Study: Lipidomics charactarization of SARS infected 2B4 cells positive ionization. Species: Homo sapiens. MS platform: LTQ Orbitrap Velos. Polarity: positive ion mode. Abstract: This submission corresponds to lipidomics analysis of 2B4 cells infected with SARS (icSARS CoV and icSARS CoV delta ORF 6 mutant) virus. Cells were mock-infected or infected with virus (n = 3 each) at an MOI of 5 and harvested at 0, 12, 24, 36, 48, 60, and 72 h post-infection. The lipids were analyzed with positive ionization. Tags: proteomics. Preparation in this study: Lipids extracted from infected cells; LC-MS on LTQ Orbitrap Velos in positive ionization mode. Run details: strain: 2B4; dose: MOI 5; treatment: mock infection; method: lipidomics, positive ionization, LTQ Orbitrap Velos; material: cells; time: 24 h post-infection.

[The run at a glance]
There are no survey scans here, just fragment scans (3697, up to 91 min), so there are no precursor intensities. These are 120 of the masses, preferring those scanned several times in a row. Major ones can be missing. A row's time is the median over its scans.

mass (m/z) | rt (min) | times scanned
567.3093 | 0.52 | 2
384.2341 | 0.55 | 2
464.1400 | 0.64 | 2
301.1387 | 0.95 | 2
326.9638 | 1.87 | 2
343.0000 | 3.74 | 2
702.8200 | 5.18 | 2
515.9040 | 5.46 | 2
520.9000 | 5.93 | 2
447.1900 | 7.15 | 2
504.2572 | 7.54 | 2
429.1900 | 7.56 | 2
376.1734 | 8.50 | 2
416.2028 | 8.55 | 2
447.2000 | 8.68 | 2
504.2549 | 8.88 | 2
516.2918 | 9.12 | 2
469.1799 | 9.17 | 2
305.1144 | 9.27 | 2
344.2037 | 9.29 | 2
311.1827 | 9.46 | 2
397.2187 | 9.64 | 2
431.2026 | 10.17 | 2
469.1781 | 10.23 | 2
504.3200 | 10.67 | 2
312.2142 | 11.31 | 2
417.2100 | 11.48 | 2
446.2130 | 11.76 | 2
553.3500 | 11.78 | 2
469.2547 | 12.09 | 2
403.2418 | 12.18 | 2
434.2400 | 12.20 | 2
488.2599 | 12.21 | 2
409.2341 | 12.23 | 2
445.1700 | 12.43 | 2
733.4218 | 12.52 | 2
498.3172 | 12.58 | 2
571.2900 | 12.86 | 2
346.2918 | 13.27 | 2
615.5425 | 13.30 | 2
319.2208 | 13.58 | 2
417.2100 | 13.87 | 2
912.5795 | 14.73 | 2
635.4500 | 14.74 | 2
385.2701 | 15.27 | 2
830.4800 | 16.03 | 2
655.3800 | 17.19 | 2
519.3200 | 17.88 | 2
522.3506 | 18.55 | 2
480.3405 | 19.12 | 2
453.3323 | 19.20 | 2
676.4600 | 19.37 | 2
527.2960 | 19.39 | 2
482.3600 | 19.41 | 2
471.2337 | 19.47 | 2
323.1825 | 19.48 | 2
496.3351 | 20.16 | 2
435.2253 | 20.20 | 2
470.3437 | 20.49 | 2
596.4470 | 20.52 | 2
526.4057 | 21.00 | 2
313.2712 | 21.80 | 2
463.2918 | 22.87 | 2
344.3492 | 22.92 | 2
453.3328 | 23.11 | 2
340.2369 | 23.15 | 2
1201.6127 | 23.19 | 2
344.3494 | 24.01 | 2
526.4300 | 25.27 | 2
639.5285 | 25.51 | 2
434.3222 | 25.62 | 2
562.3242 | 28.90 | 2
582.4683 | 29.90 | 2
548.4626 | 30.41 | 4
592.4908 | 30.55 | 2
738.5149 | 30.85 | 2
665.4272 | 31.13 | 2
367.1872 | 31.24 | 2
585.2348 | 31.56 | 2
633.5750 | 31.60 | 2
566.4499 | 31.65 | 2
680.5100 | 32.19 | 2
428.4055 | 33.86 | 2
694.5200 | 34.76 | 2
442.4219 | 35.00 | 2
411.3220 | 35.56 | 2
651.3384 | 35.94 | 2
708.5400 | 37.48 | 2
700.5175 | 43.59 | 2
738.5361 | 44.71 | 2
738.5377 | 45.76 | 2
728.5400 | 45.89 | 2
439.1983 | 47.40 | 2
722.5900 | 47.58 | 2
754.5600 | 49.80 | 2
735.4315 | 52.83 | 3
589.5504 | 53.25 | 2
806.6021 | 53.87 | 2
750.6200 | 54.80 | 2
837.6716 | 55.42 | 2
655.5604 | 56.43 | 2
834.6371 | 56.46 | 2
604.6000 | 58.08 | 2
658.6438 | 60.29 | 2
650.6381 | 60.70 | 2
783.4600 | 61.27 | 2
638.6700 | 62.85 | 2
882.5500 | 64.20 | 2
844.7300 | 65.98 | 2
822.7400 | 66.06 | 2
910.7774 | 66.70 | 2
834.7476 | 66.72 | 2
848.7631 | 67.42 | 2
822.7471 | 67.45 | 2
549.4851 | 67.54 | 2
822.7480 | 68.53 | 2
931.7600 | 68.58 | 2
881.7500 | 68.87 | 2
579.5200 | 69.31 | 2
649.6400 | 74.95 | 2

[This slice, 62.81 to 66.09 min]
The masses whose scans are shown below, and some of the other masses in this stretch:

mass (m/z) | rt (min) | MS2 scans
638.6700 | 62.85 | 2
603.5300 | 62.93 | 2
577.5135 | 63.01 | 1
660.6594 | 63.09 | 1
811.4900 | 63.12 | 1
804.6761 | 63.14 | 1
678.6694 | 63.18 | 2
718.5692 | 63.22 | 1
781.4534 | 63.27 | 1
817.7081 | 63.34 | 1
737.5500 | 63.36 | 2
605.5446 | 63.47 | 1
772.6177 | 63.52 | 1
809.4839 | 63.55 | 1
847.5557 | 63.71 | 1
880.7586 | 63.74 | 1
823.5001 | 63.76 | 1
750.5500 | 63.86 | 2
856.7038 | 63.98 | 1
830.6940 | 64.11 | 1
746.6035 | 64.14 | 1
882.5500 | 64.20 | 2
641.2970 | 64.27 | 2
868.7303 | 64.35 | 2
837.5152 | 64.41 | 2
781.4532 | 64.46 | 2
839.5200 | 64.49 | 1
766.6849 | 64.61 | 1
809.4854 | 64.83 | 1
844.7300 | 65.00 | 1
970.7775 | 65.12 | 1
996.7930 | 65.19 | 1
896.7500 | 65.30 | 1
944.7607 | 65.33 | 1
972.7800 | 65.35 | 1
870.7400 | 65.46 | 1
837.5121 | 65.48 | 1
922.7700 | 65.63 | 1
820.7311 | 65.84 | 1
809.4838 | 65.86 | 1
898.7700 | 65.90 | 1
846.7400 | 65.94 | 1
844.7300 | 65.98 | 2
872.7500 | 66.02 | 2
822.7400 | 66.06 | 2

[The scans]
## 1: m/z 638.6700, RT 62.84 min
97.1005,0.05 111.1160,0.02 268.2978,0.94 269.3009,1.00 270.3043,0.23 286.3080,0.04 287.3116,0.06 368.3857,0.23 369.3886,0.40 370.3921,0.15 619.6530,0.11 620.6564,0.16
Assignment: Likely inorganic or metal-containing ion. A better scan would help confirm this. (p = 0.75)

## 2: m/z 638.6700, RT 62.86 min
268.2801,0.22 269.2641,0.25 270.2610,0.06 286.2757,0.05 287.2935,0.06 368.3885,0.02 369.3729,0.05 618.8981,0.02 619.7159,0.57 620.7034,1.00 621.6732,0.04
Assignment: Likely inorganic or metal-containing ion. (p = 0.80)

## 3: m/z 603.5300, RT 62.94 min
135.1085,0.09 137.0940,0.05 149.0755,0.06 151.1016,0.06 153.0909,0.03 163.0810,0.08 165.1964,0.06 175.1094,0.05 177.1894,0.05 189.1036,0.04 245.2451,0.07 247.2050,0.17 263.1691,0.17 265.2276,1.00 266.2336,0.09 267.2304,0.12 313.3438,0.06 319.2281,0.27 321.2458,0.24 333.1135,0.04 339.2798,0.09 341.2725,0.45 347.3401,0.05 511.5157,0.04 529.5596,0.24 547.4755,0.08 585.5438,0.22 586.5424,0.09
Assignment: Tentative composition C39H71O4+.

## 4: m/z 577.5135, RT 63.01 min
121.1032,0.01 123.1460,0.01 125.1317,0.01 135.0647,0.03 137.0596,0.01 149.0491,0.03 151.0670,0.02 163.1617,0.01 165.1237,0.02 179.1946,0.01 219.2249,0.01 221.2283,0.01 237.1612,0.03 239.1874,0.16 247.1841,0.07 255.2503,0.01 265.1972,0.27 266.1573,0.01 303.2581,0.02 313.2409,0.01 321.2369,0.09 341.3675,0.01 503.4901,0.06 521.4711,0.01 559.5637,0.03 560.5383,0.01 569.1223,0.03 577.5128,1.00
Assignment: Tentative composition C37H69O4+. A better scan would help confirm this.

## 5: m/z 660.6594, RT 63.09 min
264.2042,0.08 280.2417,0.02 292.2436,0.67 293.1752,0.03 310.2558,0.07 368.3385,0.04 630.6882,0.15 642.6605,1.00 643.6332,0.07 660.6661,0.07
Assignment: The ion is C44H86NO2+. A better scan would help confirm this.

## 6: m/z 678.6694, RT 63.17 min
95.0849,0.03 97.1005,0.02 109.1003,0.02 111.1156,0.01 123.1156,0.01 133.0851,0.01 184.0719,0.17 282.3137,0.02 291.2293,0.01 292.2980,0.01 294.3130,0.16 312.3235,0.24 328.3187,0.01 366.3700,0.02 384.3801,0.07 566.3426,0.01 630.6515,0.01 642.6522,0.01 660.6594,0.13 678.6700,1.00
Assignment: Losses from the precursor: H2O to 660.6594. Small ions: 123.1156 C9H15+, 109.1003 C8H13+, 97.1005 C7H13+, 95.0849 C7H11+.

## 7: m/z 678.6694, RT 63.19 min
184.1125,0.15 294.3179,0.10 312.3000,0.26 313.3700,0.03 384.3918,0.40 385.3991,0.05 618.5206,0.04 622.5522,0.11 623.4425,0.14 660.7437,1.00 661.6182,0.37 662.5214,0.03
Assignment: The ion is C44H88NO3+. A better scan would help confirm this.

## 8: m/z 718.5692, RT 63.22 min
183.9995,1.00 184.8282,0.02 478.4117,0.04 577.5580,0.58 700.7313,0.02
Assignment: Likely the lipid PE O-35:1 (C40H80NO7P, [M+H]+). A better scan would help confirm this. (p = 0.75).
Peaks: 183.9995: C3H7NO6P+

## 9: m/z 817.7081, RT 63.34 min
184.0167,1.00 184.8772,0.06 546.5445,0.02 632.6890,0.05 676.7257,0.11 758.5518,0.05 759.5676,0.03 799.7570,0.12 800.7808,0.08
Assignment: The ion is C47H98N2O6P+. A better scan would help confirm this.

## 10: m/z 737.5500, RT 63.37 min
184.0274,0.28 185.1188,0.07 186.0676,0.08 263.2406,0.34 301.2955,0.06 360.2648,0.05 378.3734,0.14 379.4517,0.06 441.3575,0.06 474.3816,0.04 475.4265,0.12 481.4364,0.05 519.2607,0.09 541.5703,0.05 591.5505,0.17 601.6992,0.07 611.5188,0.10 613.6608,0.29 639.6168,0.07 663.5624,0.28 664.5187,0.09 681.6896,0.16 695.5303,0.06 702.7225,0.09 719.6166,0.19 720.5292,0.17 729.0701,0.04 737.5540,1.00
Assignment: Tentative composition C42H78N2O6P+. A better scan would help confirm this.

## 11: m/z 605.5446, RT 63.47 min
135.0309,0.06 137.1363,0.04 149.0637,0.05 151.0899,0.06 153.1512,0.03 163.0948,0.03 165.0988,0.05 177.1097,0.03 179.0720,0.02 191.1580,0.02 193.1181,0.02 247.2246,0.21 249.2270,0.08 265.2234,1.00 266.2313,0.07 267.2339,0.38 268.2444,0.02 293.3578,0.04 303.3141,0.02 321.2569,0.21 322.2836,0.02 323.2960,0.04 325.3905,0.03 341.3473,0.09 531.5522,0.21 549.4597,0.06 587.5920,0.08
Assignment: Tentative composition C39H73O4+. A better scan would help confirm this.

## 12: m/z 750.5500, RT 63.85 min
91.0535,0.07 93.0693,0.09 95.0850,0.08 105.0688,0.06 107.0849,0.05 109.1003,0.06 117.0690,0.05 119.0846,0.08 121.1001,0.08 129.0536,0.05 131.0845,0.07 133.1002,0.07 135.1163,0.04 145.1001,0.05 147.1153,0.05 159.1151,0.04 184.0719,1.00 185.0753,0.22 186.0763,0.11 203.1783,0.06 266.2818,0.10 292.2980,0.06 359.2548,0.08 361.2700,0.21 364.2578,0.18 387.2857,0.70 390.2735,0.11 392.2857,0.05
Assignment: Small ions: 147.1153 C11H15+, 133.1002 C10H13+, 131.0845 C10H11+, 121.1001 C9H13+, 119.0846 C9H11+, 109.1003 C8H13+, 105.0688 C8H9+, 95.0850 C7H11+, 93.0693 C7H9+, 91.0535 C7H7+.

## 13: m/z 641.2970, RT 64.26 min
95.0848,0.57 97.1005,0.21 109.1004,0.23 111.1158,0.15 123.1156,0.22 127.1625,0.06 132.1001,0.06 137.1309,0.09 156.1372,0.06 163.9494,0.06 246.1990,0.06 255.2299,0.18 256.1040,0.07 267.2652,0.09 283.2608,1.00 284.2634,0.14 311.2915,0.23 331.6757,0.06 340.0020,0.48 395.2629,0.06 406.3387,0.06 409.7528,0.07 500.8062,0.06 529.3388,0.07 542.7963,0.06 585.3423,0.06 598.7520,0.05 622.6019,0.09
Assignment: Small ions: 156.1372 C9H18NO+, 137.1309 C10H17+, 123.1156 C9H15+, 111.1158 C8H15+, 109.1004 C8H13+, 97.1005 C7H13+, 95.0848 C7H11+.

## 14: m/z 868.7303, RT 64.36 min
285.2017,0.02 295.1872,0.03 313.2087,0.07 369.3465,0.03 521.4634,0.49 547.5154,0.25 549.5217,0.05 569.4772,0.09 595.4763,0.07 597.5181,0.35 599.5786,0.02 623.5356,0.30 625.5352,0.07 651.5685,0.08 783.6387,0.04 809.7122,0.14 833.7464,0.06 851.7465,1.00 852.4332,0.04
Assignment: Tentative composition C55H98NO6+.

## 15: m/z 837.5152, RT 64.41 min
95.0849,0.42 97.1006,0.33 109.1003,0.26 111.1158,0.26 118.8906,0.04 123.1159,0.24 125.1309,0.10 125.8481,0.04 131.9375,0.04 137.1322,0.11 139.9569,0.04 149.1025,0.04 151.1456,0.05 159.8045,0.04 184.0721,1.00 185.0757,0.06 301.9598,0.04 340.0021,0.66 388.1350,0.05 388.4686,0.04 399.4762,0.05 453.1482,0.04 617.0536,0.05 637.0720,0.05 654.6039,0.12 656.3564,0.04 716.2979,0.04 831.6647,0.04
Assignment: Small ions: 137.1322 C10H17+, 125.1309 C9H17+, 123.1159 C9H15+, 111.1158 C8H15+, 109.1003 C8H13+, 97.1006 C7H13+, 95.0849 C7H11+.

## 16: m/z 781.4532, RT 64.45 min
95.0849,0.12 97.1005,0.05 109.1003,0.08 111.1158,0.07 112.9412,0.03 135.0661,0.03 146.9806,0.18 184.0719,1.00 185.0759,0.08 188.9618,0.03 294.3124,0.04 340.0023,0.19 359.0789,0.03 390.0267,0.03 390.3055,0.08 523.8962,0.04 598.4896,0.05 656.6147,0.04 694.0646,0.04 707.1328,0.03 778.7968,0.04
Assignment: Small ions: 111.1158 C8H15+, 109.1003 C8H13+, 97.1005 C7H13+, 95.0849 C7H11+.

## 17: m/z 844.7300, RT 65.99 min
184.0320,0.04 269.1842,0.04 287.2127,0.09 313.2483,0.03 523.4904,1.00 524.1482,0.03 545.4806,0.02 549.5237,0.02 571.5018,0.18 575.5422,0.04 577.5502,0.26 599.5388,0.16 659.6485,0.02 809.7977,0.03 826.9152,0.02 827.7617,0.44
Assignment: The ion is C53H98NO6+. (p = 0.97). Class: Glycerolipids. A better scan would help confirm this.
Peaks: 571.5018: C38H67O3+ | 577.5502: C38H73O3+

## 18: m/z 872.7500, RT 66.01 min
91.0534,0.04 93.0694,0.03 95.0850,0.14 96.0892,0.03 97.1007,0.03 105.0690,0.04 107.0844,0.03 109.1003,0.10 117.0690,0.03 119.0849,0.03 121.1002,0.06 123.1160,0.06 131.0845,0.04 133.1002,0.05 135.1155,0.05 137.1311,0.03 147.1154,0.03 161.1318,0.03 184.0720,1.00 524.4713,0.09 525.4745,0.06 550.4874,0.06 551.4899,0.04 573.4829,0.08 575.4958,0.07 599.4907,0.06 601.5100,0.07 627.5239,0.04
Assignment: Small ions: 123.1160 C9H15+, 121.1002 C9H13+, 109.1003 C8H13+, 95.0850 C7H11+.

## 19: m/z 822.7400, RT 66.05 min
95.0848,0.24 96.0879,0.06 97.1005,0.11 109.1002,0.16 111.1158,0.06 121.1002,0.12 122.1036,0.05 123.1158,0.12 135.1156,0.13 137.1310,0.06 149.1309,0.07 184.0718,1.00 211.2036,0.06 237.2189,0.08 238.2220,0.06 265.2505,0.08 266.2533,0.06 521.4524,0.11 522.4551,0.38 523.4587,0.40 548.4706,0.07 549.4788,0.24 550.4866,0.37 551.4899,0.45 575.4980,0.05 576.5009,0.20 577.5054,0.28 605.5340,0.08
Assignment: Small ions: 149.1309 C11H17+, 137.1310 C10H17+, 135.1156 C10H15+, 123.1158 C9H15+, 121.1002 C9H13+, 111.1158 C8H15+, 109.1002 C8H13+, 97.1005 C7H13+, 95.0848 C7H11+.

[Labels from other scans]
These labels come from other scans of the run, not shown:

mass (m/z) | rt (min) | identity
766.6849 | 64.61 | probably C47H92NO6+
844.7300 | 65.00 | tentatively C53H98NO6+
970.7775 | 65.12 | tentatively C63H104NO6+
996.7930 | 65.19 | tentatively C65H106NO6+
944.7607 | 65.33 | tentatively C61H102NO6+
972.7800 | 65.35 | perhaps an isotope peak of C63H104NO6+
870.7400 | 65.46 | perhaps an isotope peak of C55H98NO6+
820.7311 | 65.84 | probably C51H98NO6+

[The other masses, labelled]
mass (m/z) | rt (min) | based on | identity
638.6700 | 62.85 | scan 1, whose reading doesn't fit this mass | unknown
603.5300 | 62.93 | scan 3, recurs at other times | tentatively C39H71O4+ (perhaps background, or a peak's tail)
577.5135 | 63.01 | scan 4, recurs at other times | tentatively C37H69O4+ (perhaps background, or a peak's tail)
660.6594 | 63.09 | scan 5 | probably C44H86NO2+
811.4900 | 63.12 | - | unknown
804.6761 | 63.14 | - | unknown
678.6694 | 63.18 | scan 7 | probably C44H88NO3+
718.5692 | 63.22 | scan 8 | likely PE O-35:1, C40H80NO7P [M+H]+
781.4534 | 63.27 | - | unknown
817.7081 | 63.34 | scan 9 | probably C47H98N2O6P+
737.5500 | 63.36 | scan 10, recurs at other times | tentatively C42H78N2O6P+ (perhaps background, or a peak's tail)
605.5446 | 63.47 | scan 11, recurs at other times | tentatively C39H73O4+ (perhaps background, or a peak's tail)
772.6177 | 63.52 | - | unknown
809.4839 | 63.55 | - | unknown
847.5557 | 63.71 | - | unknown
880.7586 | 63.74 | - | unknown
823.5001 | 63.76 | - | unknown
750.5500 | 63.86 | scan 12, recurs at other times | unknown (perhaps background, or a peak's tail)
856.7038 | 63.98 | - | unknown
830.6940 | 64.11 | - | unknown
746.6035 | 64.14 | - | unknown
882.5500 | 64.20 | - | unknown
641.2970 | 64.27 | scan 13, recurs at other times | unknown (perhaps background, or a peak's tail)
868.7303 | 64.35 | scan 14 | tentatively C55H98NO6+
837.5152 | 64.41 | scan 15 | unknown
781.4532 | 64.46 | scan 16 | unknown
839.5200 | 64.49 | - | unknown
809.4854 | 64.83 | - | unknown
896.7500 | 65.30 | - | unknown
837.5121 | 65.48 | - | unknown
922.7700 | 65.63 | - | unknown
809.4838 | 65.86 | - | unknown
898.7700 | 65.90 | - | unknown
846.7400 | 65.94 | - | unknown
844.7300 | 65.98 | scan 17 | probably C53H98NO6+
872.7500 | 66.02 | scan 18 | unknown
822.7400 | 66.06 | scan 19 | unknown